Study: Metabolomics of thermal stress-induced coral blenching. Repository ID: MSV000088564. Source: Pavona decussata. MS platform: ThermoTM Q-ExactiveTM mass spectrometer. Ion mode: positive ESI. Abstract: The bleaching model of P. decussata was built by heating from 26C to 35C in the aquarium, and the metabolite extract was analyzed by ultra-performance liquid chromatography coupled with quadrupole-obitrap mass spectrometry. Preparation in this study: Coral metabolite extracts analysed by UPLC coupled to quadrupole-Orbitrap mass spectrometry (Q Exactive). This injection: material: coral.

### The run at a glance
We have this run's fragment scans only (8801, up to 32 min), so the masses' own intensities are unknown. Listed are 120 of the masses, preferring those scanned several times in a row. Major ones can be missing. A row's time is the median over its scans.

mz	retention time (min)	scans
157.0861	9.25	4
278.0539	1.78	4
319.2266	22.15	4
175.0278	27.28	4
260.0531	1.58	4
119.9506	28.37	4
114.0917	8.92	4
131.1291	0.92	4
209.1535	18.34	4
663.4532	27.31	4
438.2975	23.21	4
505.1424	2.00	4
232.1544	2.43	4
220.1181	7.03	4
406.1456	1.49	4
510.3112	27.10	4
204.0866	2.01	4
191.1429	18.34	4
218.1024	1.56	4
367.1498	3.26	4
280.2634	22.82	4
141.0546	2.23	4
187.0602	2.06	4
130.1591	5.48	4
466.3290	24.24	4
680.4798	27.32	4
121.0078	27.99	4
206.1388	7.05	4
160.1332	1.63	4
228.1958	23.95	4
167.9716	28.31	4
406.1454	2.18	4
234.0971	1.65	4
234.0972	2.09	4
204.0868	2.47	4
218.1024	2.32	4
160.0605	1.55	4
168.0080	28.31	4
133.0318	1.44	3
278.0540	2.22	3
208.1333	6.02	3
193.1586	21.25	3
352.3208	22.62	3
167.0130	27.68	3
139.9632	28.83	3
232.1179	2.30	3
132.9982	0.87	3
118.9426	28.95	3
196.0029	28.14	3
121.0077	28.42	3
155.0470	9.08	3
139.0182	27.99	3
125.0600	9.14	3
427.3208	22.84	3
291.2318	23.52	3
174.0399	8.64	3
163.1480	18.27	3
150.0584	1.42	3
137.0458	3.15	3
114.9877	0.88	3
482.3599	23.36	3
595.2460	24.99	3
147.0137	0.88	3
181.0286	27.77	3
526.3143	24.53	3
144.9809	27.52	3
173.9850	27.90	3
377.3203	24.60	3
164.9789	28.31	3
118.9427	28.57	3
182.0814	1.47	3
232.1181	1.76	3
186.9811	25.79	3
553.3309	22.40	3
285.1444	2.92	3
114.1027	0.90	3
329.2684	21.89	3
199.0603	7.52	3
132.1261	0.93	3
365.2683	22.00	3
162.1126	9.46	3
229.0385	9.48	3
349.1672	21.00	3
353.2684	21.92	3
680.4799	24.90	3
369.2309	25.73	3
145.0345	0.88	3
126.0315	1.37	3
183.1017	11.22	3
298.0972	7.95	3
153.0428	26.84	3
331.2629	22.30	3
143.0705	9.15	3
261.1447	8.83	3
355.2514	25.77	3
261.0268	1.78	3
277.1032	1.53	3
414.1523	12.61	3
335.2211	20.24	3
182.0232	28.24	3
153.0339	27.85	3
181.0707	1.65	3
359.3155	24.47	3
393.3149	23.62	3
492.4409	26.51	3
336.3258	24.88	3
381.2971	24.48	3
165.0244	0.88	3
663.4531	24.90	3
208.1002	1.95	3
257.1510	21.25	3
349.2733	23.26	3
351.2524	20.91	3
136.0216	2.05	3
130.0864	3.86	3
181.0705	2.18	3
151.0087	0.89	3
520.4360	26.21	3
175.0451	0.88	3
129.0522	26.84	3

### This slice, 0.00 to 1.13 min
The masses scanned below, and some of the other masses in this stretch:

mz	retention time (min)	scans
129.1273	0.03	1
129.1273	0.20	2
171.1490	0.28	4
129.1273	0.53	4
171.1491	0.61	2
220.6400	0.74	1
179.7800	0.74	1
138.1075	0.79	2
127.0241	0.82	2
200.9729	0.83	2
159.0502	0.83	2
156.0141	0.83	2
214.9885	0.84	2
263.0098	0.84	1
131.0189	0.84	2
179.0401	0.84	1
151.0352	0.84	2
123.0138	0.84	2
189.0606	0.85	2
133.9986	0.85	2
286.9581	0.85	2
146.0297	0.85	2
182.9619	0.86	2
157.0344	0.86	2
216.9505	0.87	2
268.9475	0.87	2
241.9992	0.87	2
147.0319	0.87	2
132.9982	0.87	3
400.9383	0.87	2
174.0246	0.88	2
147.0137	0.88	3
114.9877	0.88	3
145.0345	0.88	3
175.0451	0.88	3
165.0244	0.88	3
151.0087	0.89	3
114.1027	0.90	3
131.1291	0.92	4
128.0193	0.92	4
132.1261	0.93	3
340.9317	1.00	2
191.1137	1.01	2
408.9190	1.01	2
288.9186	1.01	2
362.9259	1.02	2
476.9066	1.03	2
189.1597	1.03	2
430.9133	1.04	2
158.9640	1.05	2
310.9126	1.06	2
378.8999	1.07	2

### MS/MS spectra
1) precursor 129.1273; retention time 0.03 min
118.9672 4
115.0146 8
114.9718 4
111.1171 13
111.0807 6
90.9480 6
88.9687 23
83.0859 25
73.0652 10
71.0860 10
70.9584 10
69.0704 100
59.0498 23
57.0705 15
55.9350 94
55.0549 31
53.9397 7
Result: Ion C8H17O+, likely [M+H]+ of C8H16O; structure open.
Ranked candidates for C8H16O [M+H]+:
- 1-Octen-3-ol, C=CC(O)CCCCC (6%)
- 2,5-dimethylhexanal, CC(C)CCC(C)C=O (4%)
- 2-methylheptanal, CCCCCC(C)C=O (3%)
- none of these (87%)
Peaks:
- 55.0549 C4H7+ loss of C4H10O
- 57.0705 C4H9+ loss of C4H8O
- 59.0498 C3H7O+ loss of C5H10
- 69.0704 C5H9+ loss of C3H8O
- 71.0860 C5H11+ loss of C3H6O
- 73.0652 C4H9O+ loss of C4H8
- 83.0859 C6H11+ loss of C2H6O
- 111.1171 C8H15+ loss of H2O

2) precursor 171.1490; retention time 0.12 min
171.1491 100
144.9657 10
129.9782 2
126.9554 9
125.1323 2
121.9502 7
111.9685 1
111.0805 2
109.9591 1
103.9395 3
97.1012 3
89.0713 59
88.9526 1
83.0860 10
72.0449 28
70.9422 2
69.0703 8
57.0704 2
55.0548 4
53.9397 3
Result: Ion C9H19N2O+, likely [M+H]+ of C9H18N2O; structure open.
Peaks:
- 55.0548 C4H7+ loss of C5H12N2O
- 69.0703 C5H9+ loss of C4H10N2O
- 72.0449 C3H6NO+ loss of C6H13N
- 83.0860 C6H11+ loss of C3H8N2O
- 89.0713 C3H9N2O+ loss of C6H10
- 97.1012 C7H13+ loss of C2H6N2O
- 171.1491 C9H19N2O+ precursor

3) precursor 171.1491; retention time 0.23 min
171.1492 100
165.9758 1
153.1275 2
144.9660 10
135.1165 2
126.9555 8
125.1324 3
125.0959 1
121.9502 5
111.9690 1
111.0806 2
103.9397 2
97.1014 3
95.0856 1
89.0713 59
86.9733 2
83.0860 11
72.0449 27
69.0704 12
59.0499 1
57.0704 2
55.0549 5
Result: Ion C9H19N2O+, likely [M+H]+ of C9H18N2O; structure open.
Ranked candidates for C9H18N2O [M+H]+:
- 3-Cyclohexyl-1,1-dimethylurea, CN(C)C(=O)NC1CCCCC1 (49%)
- none of these (51%)
Peaks:
- 55.0549 C4H7+ loss of C5H12N2O
- 69.0704 C5H9+ loss of C4H10N2O
- 72.0449 C3H6NO+ loss of C6H13N
- 83.0860 C6H11+ loss of C3H8N2O
- 89.0713 C3H9N2O+ loss of C6H10
- 97.1014 C7H13+ loss of C2H6N2O
- 171.1492 C9H19N2O+ precursor

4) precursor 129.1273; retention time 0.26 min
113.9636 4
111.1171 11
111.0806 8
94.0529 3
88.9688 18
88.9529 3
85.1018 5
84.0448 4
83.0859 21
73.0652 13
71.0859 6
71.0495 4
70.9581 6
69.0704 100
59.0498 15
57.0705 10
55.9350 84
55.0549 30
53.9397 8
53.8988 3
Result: Ion C8H17O+, likely [M+H]+ of C8H16O; structure open.
Ranked candidates for C8H16O [M+H]+:
- 1-Octen-3-ol, C=CC(O)CCCCC (6%)
- 2,5-dimethylhexanal, CC(C)CCC(C)C=O (4%)
- 2-methylheptanal, CCCCCC(C)C=O (3%)
- none of these (87%)
Peaks:
- 55.0549 C4H7+ loss of C4H10O
- 57.0705 C4H9+ loss of C4H8O
- 59.0498 C3H7O+ loss of C5H10
- 69.0704 C5H9+ loss of C3H8O
- 71.0859 C5H11+ loss of C3H6O
- 73.0652 C4H9O+ loss of C4H8
- 83.0859 C6H11+ loss of C2H6O
- 85.1018 C6H13+ loss of C2H4O
- 111.1171 C8H15+ loss of H2O

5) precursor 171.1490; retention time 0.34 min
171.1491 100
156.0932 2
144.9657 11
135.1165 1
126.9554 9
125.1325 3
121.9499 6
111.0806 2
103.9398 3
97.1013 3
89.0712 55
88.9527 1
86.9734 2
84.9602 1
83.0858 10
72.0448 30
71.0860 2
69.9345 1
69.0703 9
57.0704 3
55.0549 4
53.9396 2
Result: Ion C9H19N2O+, likely [M+H]+ of C9H18N2O; structure open.
Peaks:
- 55.0549 C4H7+ loss of C5H12N2O
- 57.0704 C4H9+ loss of C5H10N2O
- 69.0703 C5H9+ loss of C4H10N2O
- 72.0448 C3H6NO+ loss of C6H13N
- 83.0858 C6H11+ loss of C3H8N2O
- 89.0712 C3H9N2O+ loss of C6H10
- 97.1013 C7H13+ loss of C2H6N2O
- 111.0806 C7H11O+ loss of C2H8N2
- 171.1491 C9H19N2O+ precursor

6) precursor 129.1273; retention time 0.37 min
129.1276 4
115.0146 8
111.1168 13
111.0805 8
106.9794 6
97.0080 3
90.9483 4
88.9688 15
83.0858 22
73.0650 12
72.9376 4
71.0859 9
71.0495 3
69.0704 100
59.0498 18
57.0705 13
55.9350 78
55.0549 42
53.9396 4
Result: Ion C8H17O+, likely [M+H]+ of C8H16O; structure open.
Ranked candidates for C8H16O [M+H]+:
- 1-Octen-3-ol, C=CC(O)CCCCC (6%)
- 2,5-dimethylhexanal, CC(C)CCC(C)C=O (4%)
- 2-methylheptanal, CCCCCC(C)C=O (3%)
- none of these (87%)
Peaks:
- 55.0549 C4H7+ loss of C4H10O
- 57.0705 C4H9+ loss of C4H8O
- 59.0498 C3H7O+ loss of C5H10
- 69.0704 C5H9+ loss of C3H8O
- 71.0859 C5H11+ loss of C3H6O
- 73.0650 C4H9O+ loss of C4H8
- 83.0858 C6H11+ loss of C2H6O
- 111.1168 C8H15+ loss of H2O
- 129.1276 C8H17O+ precursor

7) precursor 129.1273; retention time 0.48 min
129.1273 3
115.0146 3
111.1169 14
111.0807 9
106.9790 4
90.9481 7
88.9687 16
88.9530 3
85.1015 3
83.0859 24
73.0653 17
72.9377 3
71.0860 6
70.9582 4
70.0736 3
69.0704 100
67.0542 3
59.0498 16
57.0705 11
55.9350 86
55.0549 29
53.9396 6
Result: Ion C8H17O+, likely [M+H]+ of C8H16O; structure open.
Ranked candidates for C8H16O [M+H]+:
- 1-Octen-3-ol, C=CC(O)CCCCC (6%)
- 2,5-dimethylhexanal, CC(C)CCC(C)C=O (4%)
- 2-methylheptanal, CCCCCC(C)C=O (3%)
- none of these (87%)
Peaks:
- 55.0549 C4H7+ loss of C4H10O
- 57.0705 C4H9+ loss of C4H8O
- 59.0498 C3H7O+ loss of C5H10
- 69.0704 C5H9+ loss of C3H8O
- 71.0860 C5H11+ loss of C3H6O
- 73.0653 C4H9O+ loss of C4H8
- 83.0859 C6H11+ loss of C2H6O
- 111.1169 C8H15+ loss of H2O
- 129.1273 C8H17O+ precursor

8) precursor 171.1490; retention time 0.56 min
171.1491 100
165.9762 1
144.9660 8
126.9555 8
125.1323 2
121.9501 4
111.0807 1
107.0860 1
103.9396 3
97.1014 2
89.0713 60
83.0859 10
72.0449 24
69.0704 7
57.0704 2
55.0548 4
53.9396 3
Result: Ion C9H19N2O+, likely [M+H]+ of C9H18N2O; structure open.
Peaks:
- 55.0548 C4H7+ loss of C5H12N2O
- 69.0704 C5H9+ loss of C4H10N2O
- 72.0449 C3H6NO+ loss of C6H13N
- 83.0859 C6H11+ loss of C3H8N2O
- 89.0713 C3H9N2O+ loss of C6H10
- 97.1014 C7H13+ loss of C2H6N2O
- 171.1491 C9H19N2O+ precursor

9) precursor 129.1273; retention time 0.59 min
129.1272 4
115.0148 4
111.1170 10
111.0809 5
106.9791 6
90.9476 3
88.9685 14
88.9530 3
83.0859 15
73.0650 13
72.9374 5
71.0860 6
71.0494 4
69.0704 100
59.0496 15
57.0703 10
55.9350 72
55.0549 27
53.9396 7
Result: Ion C8H17O+, likely [M+H]+ of C8H16O; structure open.
Ranked candidates for C8H16O [M+H]+:
- 1-Octen-3-ol, C=CC(O)CCCCC (6%)
- 2,5-dimethylhexanal, CC(C)CCC(C)C=O (4%)
- 2-methylheptanal, CCCCCC(C)C=O (3%)
- none of these (87%)
Peaks:
- 55.0549 C4H7+ loss of C4H10O
- 57.0703 C4H9+ loss of C4H8O
- 59.0496 C3H7O+ loss of C5H10
- 69.0704 C5H9+ loss of C3H8O
- 71.0494 C4H7O+ loss of C4H10
- 71.0860 C5H11+ loss of C3H6O
- 73.0650 C4H9O+ loss of C4H8
- 83.0859 C6H11+ loss of C2H6O
- 111.1170 C8H15+ loss of H2O
- 129.1272 C8H17O+ precursor

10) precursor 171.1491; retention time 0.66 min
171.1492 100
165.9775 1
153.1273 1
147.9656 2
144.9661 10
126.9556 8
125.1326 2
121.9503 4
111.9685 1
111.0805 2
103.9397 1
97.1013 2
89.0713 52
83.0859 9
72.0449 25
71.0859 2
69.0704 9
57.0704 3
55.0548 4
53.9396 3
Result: Ion C9H19N2O+, likely [M+H]+ of C9H18N2O; structure open.
Peaks:
- 55.0548 C4H7+ loss of C5H12N2O
- 57.0704 C4H9+ loss of C5H10N2O
- 69.0704 C5H9+ loss of C4H10N2O
- 72.0449 C3H6NO+ loss of C6H13N
- 83.0859 C6H11+ loss of C3H8N2O
- 89.0713 C3H9N2O+ loss of C6H10
- 97.1013 C7H13+ loss of C2H6N2O
- 171.1492 C9H19N2O+ precursor

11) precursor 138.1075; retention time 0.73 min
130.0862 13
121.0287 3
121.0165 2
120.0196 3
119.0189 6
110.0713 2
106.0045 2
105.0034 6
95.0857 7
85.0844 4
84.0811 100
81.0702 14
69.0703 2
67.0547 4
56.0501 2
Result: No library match. No confident formula.

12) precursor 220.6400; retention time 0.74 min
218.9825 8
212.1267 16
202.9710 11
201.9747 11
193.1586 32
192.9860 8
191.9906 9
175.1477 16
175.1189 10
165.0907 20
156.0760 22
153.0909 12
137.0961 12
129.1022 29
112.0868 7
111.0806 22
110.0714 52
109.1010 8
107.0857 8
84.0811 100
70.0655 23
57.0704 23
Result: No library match. No confident formula.

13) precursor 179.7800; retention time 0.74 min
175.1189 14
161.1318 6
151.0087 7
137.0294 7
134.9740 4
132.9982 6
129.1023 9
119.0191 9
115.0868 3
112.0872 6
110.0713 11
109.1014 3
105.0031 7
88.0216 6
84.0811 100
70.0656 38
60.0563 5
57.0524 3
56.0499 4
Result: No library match. No confident formula.

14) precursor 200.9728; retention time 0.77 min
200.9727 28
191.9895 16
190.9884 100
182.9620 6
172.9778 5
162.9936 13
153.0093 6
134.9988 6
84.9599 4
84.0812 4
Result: Probably not a sample metabolite as such: magnesium adduct ion, MgC8H3NO2S+.

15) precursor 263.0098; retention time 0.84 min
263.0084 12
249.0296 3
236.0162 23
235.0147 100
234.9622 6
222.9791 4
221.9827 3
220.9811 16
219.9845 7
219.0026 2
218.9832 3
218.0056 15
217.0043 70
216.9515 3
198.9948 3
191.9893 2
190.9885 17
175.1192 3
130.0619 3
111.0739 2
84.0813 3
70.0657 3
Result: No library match. Ranked ion formulas (unconfirmed): C8H9Cl2N4O2+, score 0.79. The first would be C8H8Cl2N4O2 as [M+H]+. If C8H9Cl2N4O2+: fragment formulas: 235.0147 C7H9Cl2N4O+, 217.0043 C7H7Cl2N4+, 190.9885 C5H5Cl2N4+. Neutral losses: CO to 235.0147, CH2O2 to 217.0043.

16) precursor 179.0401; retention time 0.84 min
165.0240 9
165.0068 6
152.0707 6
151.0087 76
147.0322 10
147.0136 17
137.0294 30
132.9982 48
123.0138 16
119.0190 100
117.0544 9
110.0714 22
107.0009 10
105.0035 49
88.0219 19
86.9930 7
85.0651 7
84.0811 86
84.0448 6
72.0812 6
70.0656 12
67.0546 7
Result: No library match. No confident formula. Neutral losses: C2H4 to 151.0087, C2H2O to 137.0294, C2H6O to 132.9982, C2H4O2 to 119.0190.

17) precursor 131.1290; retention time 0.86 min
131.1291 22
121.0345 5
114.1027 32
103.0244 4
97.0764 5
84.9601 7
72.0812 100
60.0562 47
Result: Putatively Agmatine (C5H14N4, [M+H]+): N=C(N)NCCCCN Stereochemistry is not determined.
Peaks:
- 72.0812 C4H10N+ from *CCCCN
- 114.1027 C5H12N3+ loss of NH3
- 131.1291 C5H15N4+ precursor

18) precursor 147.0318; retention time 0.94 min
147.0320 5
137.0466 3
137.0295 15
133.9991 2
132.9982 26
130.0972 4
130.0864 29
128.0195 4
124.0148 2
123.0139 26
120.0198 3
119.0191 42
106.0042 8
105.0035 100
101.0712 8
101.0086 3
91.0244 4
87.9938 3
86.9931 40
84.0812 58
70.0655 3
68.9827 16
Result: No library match. No confident formula.

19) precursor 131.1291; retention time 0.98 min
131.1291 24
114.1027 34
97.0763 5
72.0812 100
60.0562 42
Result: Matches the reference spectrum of Agmatine. Formula C5H14N4, ion [M+H]+, structure N=C(N)NCCCCN.
Peaks:
- 72.0812 C4H10N+ from *CCCCN
- 114.1027 C5H12N3+ loss of NH3
- 131.1291 C5H15N4+ precursor

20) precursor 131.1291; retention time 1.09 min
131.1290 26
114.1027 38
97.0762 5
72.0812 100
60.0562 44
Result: Neutral formula C5H14N4 ([M+H]+); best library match Agmatine, SMILES N=C(N)NCCCCN.
Peaks:
- 72.0812 C4H10N+ from *CCCCN
- 114.1027 C5H12N3+ loss of NH3
- 131.1290 C5H15N4+ precursor

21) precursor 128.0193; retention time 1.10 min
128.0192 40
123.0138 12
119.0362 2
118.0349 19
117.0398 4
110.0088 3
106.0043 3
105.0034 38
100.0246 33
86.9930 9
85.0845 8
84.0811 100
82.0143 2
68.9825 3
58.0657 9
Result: Probably not a sample metabolite as such: magnesium adduct ion, MgC3H6NO3+.

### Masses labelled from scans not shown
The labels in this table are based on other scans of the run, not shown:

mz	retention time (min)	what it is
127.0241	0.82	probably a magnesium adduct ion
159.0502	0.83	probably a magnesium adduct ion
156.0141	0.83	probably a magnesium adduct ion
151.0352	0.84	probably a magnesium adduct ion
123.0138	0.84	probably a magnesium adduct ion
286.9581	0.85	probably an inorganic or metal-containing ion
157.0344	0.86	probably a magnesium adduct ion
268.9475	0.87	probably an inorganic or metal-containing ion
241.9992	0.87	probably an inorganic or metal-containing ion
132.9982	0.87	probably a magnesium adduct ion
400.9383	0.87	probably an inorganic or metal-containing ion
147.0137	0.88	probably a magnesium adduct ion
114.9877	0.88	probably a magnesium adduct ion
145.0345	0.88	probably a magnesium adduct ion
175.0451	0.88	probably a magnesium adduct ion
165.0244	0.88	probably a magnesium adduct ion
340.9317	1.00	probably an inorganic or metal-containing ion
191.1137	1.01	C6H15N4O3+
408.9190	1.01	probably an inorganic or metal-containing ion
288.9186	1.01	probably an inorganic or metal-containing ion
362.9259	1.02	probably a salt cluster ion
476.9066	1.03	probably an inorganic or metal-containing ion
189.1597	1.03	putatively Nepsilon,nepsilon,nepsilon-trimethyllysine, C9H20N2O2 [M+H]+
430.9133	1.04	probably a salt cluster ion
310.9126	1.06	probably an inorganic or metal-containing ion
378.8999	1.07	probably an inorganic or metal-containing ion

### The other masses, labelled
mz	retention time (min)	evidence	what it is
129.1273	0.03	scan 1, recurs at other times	probably C8H16O [M+H]+ (perhaps background, or a peak's tail)
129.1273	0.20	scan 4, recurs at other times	probably C8H16O [M+H]+ (perhaps background, or a peak's tail)
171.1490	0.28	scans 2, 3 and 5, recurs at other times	probably C9H18N2O [M+H]+ (perhaps background, or a peak's tail)
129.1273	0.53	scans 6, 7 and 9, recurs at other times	probably C8H16O [M+H]+ (perhaps background, or a peak's tail)
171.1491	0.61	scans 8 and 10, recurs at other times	probably C9H18N2O [M+H]+ (perhaps background, or a peak's tail)
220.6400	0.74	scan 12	no label
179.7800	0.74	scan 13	no label
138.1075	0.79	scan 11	no label
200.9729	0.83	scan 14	probably a magnesium adduct ion
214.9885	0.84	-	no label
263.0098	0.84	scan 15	no label
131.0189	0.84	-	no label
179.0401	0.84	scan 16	no label
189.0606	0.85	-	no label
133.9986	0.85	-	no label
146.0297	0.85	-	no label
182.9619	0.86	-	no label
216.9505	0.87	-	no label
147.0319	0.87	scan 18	no label
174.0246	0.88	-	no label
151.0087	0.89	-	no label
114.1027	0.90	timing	probably [M+H-NH3]+ of the molecule that gives 131.1291 (putatively Agmatine)
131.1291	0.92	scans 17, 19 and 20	putatively Agmatine, C5H14N4 [M+H]+
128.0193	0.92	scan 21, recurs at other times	probably a magnesium adduct ion (perhaps background, or a peak's tail)
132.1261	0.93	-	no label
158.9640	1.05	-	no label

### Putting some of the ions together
- At 0.92 min, 2 masses probably come from one molecule, putatively Agmatine (C5H14N4): 131.1291 [M+H]+ and 114.1027 [M+H-NH3]+.